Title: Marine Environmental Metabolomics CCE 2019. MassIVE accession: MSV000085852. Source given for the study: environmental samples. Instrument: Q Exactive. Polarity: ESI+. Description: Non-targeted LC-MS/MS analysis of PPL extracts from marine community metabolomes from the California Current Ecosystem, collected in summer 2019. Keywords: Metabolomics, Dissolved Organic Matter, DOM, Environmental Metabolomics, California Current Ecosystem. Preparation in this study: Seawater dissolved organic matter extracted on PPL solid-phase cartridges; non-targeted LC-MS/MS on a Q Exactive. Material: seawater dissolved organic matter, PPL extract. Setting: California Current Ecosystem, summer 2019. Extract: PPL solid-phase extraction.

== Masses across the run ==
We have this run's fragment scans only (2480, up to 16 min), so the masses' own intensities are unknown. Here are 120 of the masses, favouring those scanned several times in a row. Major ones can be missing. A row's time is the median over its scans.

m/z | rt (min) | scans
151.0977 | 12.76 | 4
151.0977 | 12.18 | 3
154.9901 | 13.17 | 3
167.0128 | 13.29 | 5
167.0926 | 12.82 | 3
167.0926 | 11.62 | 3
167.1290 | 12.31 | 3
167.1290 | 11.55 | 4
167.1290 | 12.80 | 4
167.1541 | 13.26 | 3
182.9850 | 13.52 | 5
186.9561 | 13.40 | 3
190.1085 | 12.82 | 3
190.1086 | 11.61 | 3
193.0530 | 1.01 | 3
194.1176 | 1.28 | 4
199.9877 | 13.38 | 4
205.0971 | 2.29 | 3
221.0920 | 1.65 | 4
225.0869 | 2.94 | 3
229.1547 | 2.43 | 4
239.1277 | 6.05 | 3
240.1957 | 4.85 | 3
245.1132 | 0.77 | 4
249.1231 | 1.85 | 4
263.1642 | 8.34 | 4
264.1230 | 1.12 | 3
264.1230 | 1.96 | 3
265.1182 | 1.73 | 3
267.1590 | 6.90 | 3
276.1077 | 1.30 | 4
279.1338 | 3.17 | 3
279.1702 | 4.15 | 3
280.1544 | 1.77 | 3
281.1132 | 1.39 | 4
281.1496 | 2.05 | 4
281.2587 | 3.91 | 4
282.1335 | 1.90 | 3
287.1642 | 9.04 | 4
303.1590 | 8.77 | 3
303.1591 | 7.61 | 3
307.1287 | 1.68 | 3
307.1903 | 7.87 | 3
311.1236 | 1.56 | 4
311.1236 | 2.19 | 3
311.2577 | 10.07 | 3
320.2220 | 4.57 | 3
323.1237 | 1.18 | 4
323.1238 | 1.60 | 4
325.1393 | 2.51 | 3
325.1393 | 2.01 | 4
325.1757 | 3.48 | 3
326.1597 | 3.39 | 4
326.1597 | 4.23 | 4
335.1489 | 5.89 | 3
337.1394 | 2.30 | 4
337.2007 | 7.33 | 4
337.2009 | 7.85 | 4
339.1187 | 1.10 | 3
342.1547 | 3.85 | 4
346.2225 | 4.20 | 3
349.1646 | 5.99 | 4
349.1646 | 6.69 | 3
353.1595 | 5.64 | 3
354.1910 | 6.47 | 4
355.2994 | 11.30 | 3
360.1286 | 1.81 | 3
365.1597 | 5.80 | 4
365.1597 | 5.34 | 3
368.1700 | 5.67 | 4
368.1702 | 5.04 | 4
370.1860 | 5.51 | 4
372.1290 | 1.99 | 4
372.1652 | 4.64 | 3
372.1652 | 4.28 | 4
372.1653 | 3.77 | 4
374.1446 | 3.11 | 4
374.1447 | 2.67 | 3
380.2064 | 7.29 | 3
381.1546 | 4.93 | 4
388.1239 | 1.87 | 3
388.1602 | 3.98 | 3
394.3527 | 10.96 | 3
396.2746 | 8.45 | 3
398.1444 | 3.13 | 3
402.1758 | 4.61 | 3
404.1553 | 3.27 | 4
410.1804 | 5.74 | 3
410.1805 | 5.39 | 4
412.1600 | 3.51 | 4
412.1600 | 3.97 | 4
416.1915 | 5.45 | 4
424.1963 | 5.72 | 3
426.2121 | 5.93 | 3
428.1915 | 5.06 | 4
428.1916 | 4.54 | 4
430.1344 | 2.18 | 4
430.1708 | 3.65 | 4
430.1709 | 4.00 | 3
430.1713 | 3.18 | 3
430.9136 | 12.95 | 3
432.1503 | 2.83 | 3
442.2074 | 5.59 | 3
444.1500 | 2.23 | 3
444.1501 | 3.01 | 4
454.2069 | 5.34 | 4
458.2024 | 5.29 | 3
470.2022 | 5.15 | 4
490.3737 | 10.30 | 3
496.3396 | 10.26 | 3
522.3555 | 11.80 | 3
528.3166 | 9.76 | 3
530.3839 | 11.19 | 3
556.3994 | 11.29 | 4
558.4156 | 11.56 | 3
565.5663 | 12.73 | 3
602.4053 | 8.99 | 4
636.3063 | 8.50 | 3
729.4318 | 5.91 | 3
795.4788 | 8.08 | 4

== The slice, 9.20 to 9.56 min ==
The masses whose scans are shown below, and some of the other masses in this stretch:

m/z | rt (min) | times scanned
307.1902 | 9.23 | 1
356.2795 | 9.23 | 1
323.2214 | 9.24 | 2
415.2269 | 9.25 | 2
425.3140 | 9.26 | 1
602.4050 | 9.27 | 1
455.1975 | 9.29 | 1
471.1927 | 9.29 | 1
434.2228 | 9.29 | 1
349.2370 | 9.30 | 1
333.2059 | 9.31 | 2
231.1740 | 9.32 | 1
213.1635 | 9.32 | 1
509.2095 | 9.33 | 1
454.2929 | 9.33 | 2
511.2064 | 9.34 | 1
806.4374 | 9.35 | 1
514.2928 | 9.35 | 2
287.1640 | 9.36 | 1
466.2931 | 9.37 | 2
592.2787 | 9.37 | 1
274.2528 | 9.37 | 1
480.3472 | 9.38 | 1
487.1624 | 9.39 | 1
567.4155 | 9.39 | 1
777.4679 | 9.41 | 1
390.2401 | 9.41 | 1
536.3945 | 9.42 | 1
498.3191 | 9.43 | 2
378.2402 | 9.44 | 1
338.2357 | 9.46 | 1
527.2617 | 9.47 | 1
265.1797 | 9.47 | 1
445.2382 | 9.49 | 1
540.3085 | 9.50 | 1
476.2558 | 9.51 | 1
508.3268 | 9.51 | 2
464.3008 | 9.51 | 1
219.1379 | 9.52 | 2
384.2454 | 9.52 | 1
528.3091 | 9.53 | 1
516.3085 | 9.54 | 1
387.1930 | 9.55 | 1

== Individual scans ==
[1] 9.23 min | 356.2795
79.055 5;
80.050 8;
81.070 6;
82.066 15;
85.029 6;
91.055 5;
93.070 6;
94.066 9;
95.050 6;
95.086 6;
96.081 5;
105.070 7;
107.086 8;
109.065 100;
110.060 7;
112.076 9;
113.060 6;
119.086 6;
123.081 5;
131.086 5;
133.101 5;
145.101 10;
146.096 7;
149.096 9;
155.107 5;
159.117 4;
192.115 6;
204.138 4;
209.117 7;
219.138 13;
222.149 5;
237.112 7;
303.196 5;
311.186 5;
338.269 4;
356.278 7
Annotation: The ion is C20H38NO4+.
Assigned peaks: m/z 356.278 C20H38NO4+ precursor; m/z 338.269 C20H36NO3+; m/z 159.117 C12H15+; m/z 155.107 C9H15O2+; m/z 149.096 C10H13O+; m/z 146.096 C10H12N+; m/z 131.086 C10H11+; m/z 123.081 C8H11O+; m/z 119.086 C9H11+; m/z 113.060 C6H9O2+; m/z 112.076 C6H10NO+; m/z 110.060 C6H8NO+; m/z 109.065 C7H9O+; m/z 107.086 C8H11+; m/z 105.070 C8H9+; m/z 96.081 C6H10N+; m/z 95.086 C7H11+; m/z 95.050 C6H7O+; m/z 94.066 C6H8N+; m/z 93.070 C7H9+; m/z 91.055 C7H7+; m/z 85.029 C4H5O2+; m/z 82.066 C5H8N+; m/z 81.070 C6H9+; m/z 80.050 C5H6N+; m/z 79.055 C6H7+

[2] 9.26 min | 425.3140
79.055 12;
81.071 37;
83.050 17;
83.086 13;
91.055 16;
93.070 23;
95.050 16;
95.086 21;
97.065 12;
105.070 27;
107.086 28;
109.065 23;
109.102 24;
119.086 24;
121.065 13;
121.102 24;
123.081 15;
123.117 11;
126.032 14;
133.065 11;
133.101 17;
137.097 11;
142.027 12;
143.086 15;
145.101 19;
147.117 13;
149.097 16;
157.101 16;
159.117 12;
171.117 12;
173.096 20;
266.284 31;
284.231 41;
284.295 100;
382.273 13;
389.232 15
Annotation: C20H46N2O5P+; most likely C20H45N2O5P as [M+H]+. No structure assigned.
Assigned peaks: m/z 382.273 C18H41NO5P+; m/z 284.295 C18H38NO+; m/z 266.284 C18H36N+; m/z 173.096 C12H13O+; m/z 171.117 C13H15+; m/z 159.117 C12H15+; m/z 149.097 C10H13O+; m/z 147.117 C11H15+; m/z 143.086 C11H11+; m/z 142.027 C2H9NO4P+; m/z 137.097 C9H13O+; m/z 133.065 C9H9O+; m/z 126.032 C2H9NO3P+; m/z 123.117 C9H15+; m/z 123.081 C8H11O+; m/z 121.065 C8H9O+; m/z 119.086 C9H11+; m/z 109.102 C8H13+; m/z 109.065 C7H9O+; m/z 107.086 C8H11+; m/z 105.070 C8H9+; m/z 97.065 C6H9O+; m/z 95.086 C7H11+; m/z 95.050 C6H7O+; m/z 93.070 C7H9+; m/z 91.055 C7H7+; m/z 83.086 C6H11+; m/z 83.050 C5H7O+; m/z 81.071 C6H9+; m/z 79.055 C6H7+
Chance of each structure for C20H45N2O5P [M+H]+: CCCCCCCCCCCCCCCC(O)C(N)COP(=O)(O)OCCN (in silico): 0.10; something else: 0.90

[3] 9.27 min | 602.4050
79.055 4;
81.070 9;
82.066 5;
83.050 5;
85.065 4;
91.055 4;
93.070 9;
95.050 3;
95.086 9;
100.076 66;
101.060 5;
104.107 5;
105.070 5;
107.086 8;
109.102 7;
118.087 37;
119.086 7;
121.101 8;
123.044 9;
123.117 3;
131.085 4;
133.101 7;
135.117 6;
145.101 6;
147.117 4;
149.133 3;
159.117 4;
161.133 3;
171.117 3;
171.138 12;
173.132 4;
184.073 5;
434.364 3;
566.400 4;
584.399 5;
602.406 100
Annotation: Tentative composition C35H56NO7+.
Assigned peaks: m/z 602.406 C35H56NO7+ precursor; m/z 434.364 C27H48NO3+; m/z 173.132 C13H17+; m/z 171.138 C10H19O2+; m/z 171.117 C13H15+; m/z 161.133 C12H17+; m/z 159.117 C12H15+; m/z 149.133 C11H17+; m/z 147.117 C11H15+; m/z 135.117 C10H15+; m/z 131.085 C10H11+; m/z 123.117 C9H15+; m/z 123.044 C7H7O2+; m/z 119.086 C9H11+; m/z 118.087 C5H12NO2+; m/z 109.102 C8H13+; m/z 107.086 C8H11+; m/z 105.070 C8H9+; m/z 104.107 C5H14NO+; m/z 101.060 C5H9O2+; m/z 100.076 C5H10NO+; m/z 95.086 C7H11+; m/z 95.050 C6H7O+; m/z 93.070 C7H9+; m/z 91.055 C7H7+; m/z 85.065 C5H9O+; m/z 83.050 C5H7O+; m/z 82.066 C5H8N+; m/z 81.070 C6H9+; m/z 79.055 C6H7+

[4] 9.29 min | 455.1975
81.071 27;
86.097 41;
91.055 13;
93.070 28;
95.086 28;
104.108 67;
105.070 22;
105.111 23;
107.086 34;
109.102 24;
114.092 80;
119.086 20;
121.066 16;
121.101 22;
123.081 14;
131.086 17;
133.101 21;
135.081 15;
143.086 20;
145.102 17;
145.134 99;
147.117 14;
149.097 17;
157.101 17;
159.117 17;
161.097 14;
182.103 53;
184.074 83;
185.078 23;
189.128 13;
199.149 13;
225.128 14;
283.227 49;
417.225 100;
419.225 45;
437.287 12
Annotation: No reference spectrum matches. No confident formula. Small ions: 159.117 C12H15+, 149.097 C10H13O+, 147.117 C11H15+, 145.134 C7H17N2O+, 143.086 C11H11+, 135.081 C9H11O+, 131.086 C10H11+, 123.081 C8H11O+, 121.066 C8H9O+, 119.086 C9H11+, 114.092 C6H12NO+, 109.102 C8H13+, 107.086 C8H11+, 105.070 C8H9+, 104.108 C5H14NO+, 95.086 C7H11+, 93.070 C7H9+, 86.097 C5H12N+, 81.071 C6H9+.

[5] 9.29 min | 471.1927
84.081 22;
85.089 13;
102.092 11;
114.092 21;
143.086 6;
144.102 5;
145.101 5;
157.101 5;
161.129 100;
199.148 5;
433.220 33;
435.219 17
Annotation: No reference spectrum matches. No confident formula. Precursor loses HCl to 435.219. Small ions: 161.129 C7H17N2O2+, 144.102 C7H14NO2+, 143.086 C11H11+, 114.092 C6H12NO+, 102.092 C5H12NO+, 84.081 C5H10N+.

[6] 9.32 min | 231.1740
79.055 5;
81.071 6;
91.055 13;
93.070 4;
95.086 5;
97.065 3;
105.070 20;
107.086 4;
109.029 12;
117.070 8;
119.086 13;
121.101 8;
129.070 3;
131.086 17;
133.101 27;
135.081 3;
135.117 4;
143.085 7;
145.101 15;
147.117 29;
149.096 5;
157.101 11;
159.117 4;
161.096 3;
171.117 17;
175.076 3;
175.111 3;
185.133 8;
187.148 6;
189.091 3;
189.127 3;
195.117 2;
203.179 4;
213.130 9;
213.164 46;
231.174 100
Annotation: The ion is C16H23O+.
Assigned peaks: m/z 231.174 C16H23O+ precursor; m/z 213.164 C16H21+; m/z 203.179 C15H23+; m/z 189.127 C13H17O+; m/z 187.148 C14H19+; m/z 185.133 C14H17+; m/z 171.117 C13H15+; m/z 161.096 C11H13O+; m/z 159.117 C12H15+; m/z 149.096 C10H13O+; m/z 147.117 C11H15+; m/z 143.085 C11H11+; m/z 135.117 C10H15+; m/z 135.081 C9H11O+; m/z 131.086 C10H11+; m/z 129.070 C10H9+; m/z 119.086 C9H11+; m/z 117.070 C9H9+; m/z 107.086 C8H11+; m/z 105.070 C8H9+; m/z 97.065 C6H9O+; m/z 95.086 C7H11+; m/z 93.070 C7H9+; m/z 91.055 C7H7+; m/z 81.071 C6H9+; m/z 79.055 C6H7+

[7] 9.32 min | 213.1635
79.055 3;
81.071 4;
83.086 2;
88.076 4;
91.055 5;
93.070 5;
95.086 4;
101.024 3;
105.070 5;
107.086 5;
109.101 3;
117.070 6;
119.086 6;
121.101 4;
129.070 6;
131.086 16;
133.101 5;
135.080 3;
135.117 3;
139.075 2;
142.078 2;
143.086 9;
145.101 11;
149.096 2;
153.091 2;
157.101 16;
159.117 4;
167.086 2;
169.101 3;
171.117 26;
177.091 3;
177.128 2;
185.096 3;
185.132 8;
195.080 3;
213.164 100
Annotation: The ion is C16H21+.
Assigned peaks: m/z 213.164 C16H21+ precursor; m/z 185.132 C14H17+; m/z 171.117 C13H15+; m/z 169.101 C13H13+; m/z 159.117 C12H15+; m/z 143.086 C11H11+; m/z 135.117 C10H15+; m/z 131.086 C10H11+; m/z 129.070 C10H9+; m/z 119.086 C9H11+; m/z 117.070 C9H9+; m/z 109.101 C8H13+; m/z 107.086 C8H11+; m/z 105.070 C8H9+; m/z 95.086 C7H11+; m/z 93.070 C7H9+; m/z 91.055 C7H7+; m/z 83.086 C6H11+; m/z 81.071 C6H9+; m/z 79.055 C6H7+

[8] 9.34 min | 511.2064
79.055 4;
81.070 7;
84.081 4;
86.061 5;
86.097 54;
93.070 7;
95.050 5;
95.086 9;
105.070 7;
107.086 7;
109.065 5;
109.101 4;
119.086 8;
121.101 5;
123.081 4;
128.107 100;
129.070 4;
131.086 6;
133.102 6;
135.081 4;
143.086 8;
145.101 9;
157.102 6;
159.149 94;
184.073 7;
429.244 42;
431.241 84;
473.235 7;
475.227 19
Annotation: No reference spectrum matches. No confident formula. Precursor loses HPO3 to 431.241. Small ions: 159.149 C8H19N2O+, 143.086 C11H11+, 131.086 C10H11+, 128.107 C7H14NO+, 119.086 C9H11+, 107.086 C8H11+, 105.070 C8H9+, 95.086 C7H11+, 93.070 C7H9+, 86.097 C5H12N+, 86.061 C4H8NO+, 81.070 C6H9+.

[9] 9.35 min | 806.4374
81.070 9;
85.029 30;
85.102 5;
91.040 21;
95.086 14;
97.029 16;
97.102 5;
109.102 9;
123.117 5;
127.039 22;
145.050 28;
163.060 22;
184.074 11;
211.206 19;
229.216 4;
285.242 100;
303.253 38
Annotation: C35H68NO19+; most likely C35H64O19 as [M+NH4]+. No structure assigned.
Assigned peaks: m/z 303.253 C17H35O4+; m/z 285.242 C17H33O3+; m/z 229.216 C14H29O2+; m/z 211.206 C14H27O+; m/z 163.060 C6H11O5+; m/z 145.050 C6H9O4+; m/z 127.039 C6H7O3+; m/z 123.117 C9H15+; m/z 109.102 C8H13+; m/z 97.102 C7H13+; m/z 97.029 C5H5O2+; m/z 95.086 C7H11+; m/z 91.040 C3H7O3+; m/z 85.102 C6H13+; m/z 85.029 C4H5O2+; m/z 81.070 C6H9+

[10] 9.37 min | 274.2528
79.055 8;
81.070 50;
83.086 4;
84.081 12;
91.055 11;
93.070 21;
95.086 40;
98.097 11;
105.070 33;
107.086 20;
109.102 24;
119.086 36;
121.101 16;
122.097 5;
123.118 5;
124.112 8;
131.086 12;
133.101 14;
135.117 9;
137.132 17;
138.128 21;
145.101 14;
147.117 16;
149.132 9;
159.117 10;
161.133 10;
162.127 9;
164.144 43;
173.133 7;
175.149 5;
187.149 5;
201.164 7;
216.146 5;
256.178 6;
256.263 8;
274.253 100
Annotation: C19H32N+; most likely C19H31N as [M+H]+. No structure assigned.
Assigned peaks: m/z 274.253 C19H32N+ precursor; m/z 201.164 C15H21+; m/z 187.149 C14H19+; m/z 175.149 C13H19+; m/z 173.133 C13H17+; m/z 164.144 C11H18N+; m/z 162.127 C11H16N+; m/z 161.133 C12H17+; m/z 159.117 C12H15+; m/z 149.132 C11H17+; m/z 147.117 C11H15+; m/z 138.128 C9H16N+; m/z 137.132 C10H17+; m/z 135.117 C10H15+; m/z 131.086 C10H11+; m/z 124.112 C8H14N+; m/z 123.118 C9H15+; m/z 122.097 C8H12N+; m/z 119.086 C9H11+; m/z 109.102 C8H13+; m/z 107.086 C8H11+; m/z 105.070 C8H9+; m/z 98.097 C6H12N+; m/z 95.086 C7H11+; m/z 93.070 C7H9+; m/z 91.055 C7H7+; m/z 84.081 C5H10N+; m/z 83.086 C6H11+; m/z 81.070 C6H9+; m/z 79.055 C6H7+

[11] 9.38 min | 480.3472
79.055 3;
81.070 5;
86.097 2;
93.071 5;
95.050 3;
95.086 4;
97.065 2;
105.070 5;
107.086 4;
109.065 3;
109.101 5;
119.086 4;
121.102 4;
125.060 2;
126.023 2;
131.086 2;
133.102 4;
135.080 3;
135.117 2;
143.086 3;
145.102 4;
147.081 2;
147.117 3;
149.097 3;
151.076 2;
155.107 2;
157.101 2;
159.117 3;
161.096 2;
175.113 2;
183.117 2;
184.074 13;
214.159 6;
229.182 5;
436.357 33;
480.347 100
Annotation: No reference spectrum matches. No confident formula. Small ions: 159.117 C12H15+, 155.107 C9H15O2+, 149.097 C10H13O+, 147.117 C11H15+, 143.086 C11H11+, 135.117 C10H15+, 131.086 C10H11+, 125.060 C7H9O2+, 119.086 C9H11+, 109.101 C8H13+, 109.065 C7H9O+, 107.086 C8H11+, 105.070 C8H9+, 97.065 C6H9O+, 95.086 C7H11+, 95.050 C6H7O+, 93.071 C7H9+, 86.097 C5H12N+, 81.070 C6H9+.

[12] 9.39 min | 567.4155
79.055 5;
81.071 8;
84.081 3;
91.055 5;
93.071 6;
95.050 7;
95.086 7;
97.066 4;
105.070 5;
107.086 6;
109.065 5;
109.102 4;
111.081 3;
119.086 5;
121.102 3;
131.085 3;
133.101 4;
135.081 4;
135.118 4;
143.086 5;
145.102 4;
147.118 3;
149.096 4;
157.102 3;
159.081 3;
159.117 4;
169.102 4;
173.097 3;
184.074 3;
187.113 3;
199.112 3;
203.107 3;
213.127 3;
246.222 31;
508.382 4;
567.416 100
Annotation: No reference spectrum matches. Candidate ion formulas, none certain: C35H55N2O4+ 0.58. If right, neutral C35H54N2O4, [M+H]+. Assuming C35H55N2O4+: fragments: 246.222 C17H28N+, 213.127 C15H17O+, 203.107 C13H15O2+, 199.112 C14H15O+, 187.113 C13H15O+, 173.097 C12H13O+, 169.102 C13H13+, 159.117 C12H15+, 159.081 C11H11O+, 149.096 C10H13O+, 147.118 C11H15+, 143.086 C11H11+, 135.118 C10H15+, 135.081 C9H11O+, 131.085 C10H11+, 119.086 C9H11+, 111.081 C7H11O+, 109.102 C8H13+, 109.065 C7H9O+, 107.086 C8H11+, 105.070 C8H9+, 97.066 C6H9O+, 95.086 C7H11+, 95.050 C6H7O+, 93.071 C7H9+, 91.055 C7H7+, 84.081 C5H10N+, 81.071 C6H9+, 79.055 C6H7+.

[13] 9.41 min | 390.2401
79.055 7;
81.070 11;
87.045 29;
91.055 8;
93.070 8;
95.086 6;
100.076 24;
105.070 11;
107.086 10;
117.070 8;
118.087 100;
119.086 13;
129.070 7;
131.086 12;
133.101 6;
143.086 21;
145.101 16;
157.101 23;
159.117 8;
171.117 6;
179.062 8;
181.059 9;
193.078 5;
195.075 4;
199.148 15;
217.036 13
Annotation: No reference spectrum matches. Candidate ion formulas, none certain: C19H37NO5P+ 0.18. Small ions: 171.117 C13H15+, 159.117 C12H15+, 143.086 C11H11+, 131.086 C10H11+, 129.070 C10H9+, 119.086 C9H11+, 118.087 C5H12NO2+, 117.070 C9H9+, 107.086 C8H11+, 105.070 C8H9+, 100.076 C5H10NO+, 95.086 C7H11+, 93.070 C7H9+, 91.055 C7H7+, 87.045 C4H7O2+, 81.070 C6H9+, 79.055 C6H7+.

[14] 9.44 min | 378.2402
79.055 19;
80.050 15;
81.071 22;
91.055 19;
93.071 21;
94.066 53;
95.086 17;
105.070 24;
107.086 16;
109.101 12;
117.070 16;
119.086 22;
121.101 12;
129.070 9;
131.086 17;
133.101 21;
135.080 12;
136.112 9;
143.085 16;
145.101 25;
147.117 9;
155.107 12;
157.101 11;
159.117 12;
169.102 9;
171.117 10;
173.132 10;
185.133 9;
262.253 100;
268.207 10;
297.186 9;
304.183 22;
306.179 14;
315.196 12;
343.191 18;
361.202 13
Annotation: The ion is C18H37NO5P+. Class: Organic phosphoric acids and derivatives. A better scan would help confirm this.
Assigned peaks: m/z 185.133 C14H17+; m/z 173.132 C13H17+; m/z 171.117 C13H15+; m/z 169.102 C13H13+; m/z 159.117 C12H15+; m/z 155.107 C9H15O2+; m/z 147.117 C11H15+; m/z 143.085 C11H11+; m/z 136.112 C9H14N+; m/z 135.080 C9H11O+; m/z 131.086 C10H11+; m/z 129.070 C10H9+; m/z 119.086 C9H11+; m/z 117.070 C9H9+; m/z 109.101 C8H13+; m/z 107.086 C8H11+; m/z 105.070 C8H9+; m/z 95.086 C7H11+; m/z 94.066 C6H8N+; m/z 93.071 C7H9+; m/z 91.055 C7H7+; m/z 81.071 C6H9+; m/z 80.050 C5H6N+; m/z 79.055 C6H7+

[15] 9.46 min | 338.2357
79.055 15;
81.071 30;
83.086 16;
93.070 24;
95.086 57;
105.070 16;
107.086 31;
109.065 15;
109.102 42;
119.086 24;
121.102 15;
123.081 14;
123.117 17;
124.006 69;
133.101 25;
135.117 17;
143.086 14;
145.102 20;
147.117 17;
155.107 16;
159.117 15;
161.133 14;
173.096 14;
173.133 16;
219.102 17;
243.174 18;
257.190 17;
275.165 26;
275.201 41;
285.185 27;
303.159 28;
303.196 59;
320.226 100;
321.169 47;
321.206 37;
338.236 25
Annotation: C16H36NO4S+; most likely C16H35NO4S as [M+H]+. No structure assigned.
Assigned peaks: m/z 338.236 C16H36NO4S+ precursor; m/z 320.226 C16H34NO3S+; m/z 173.133 C13H17+; m/z 161.133 C12H17+; m/z 159.117 C12H15+; m/z 155.107 C9H15O2+; m/z 147.117 C11H15+; m/z 143.086 C11H11+; m/z 135.117 C10H15+; m/z 124.006 C2H6NO3S+; m/z 123.117 C9H15+; m/z 123.081 C8H11O+; m/z 119.086 C9H11+; m/z 109.102 C8H13+; m/z 109.065 C7H9O+; m/z 107.086 C8H11+; m/z 105.070 C8H9+; m/z 95.086 C7H11+; m/z 93.070 C7H9+; m/z 83.086 C6H11+; m/z 81.071 C6H9+; m/z 79.055 C6H7+
Chance of each structure for C16H35NO4S [M+H]+: CCCCCCCCCCCCCC(O)C(N)CS(=O)(=O)O (in silico): 0.12; something else: 0.88

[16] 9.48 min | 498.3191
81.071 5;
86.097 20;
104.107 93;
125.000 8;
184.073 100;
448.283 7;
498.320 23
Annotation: Tentatively the lipid LPC 15:0;O (C23H48NO8P, [M+H]+).
Assigned peaks: m/z 498.320 C23H49NO8P+ precursor; m/z 448.283 C22H43NO6P+; m/z 184.073 C5H15NO4P+; m/z 125.000 C2H6O4P+; m/z 104.107 C5H14NO+; m/z 86.097 C5H12N+; m/z 81.071 C6H9+

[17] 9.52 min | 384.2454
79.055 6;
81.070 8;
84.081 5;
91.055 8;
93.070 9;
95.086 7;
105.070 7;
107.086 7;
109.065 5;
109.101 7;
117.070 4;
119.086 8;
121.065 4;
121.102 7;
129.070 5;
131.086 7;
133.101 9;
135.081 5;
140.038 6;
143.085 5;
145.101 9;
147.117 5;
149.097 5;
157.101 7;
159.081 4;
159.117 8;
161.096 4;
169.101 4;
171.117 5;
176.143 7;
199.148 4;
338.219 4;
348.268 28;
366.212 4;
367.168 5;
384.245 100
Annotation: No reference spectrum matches. No confident formula. Small ions: 169.101 C13H13+, 159.117 C12H15+, 149.097 C10H13O+, 147.117 C11H15+, 143.085 C11H11+, 135.081 C9H11O+, 131.086 C10H11+, 129.070 C10H9+, 121.065 C8H9O+, 119.086 C9H11+, 117.070 C9H9+, 109.101 C8H13+, 109.065 C7H9O+, 107.086 C8H11+, 105.070 C8H9+, 95.086 C7H11+, 93.070 C7H9+, 91.055 C7H7+, 84.081 C5H10N+, 81.070 C6H9+, 79.055 C6H7+.

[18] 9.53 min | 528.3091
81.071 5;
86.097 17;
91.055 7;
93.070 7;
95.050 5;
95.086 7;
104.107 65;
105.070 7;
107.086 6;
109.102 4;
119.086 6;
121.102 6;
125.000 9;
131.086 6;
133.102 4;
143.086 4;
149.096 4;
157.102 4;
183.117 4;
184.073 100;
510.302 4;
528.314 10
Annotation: lysophosphatidylcholine; LPC 19:5; C27H46NO7P; [M+H]+.
Assigned peaks: m/z 528.314 C27H47NO7P+ precursor; m/z 184.073 C5H15NO4P+; m/z 183.117 C14H15+; m/z 149.096 C10H13O+; m/z 143.086 C11H11+; m/z 131.086 C10H11+; m/z 125.000 C2H6O4P+; m/z 119.086 C9H11+; m/z 109.102 C8H13+; m/z 107.086 C8H11+; m/z 105.070 C8H9+; m/z 104.107 C5H14NO+; m/z 95.086 C7H11+; m/z 95.050 C6H7O+; m/z 93.070 C7H9+; m/z 91.055 C7H7+; m/z 86.097 C5H12N+; m/z 81.071 C6H9+

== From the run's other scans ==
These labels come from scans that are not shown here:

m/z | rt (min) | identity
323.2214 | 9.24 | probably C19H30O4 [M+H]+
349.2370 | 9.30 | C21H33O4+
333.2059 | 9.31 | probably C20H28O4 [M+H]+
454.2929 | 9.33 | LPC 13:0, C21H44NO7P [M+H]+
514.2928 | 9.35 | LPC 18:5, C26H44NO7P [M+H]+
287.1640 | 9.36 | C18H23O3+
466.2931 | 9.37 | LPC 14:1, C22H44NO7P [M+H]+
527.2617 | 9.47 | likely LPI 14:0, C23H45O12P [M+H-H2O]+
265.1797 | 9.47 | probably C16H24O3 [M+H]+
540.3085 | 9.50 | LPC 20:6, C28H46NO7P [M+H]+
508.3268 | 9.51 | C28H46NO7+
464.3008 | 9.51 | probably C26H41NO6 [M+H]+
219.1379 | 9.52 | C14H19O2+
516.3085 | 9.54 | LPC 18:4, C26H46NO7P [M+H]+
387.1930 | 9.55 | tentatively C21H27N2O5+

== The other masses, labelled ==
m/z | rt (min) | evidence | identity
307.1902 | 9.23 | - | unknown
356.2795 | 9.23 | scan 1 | C20H38NO4+
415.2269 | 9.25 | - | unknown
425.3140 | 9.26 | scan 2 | probably C20H45N2O5P [M+H]+
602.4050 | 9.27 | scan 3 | tentatively C35H56NO7+
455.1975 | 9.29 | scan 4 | unknown
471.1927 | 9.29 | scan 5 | unknown
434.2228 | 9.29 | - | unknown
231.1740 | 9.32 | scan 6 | C16H23O+
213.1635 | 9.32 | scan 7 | C16H21+
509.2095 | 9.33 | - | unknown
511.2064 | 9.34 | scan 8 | unknown
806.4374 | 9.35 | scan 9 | probably C35H64O19 [M+NH4]+
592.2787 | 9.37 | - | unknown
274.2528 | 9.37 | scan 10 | probably C19H31N [M+H]+
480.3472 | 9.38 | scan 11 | unknown
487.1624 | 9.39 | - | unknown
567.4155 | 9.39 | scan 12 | unknown
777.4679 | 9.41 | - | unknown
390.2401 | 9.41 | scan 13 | unknown
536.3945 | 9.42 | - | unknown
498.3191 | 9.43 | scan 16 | tentatively LPC 15:0;O, C23H48NO8P [M+H]+
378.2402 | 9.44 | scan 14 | probably C18H37NO5P+
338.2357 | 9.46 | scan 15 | probably C16H35NO4S [M+H]+
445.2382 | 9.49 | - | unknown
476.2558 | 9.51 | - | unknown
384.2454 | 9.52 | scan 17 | unknown
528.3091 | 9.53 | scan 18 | LPC 19:5, C27H46NO7P [M+H]+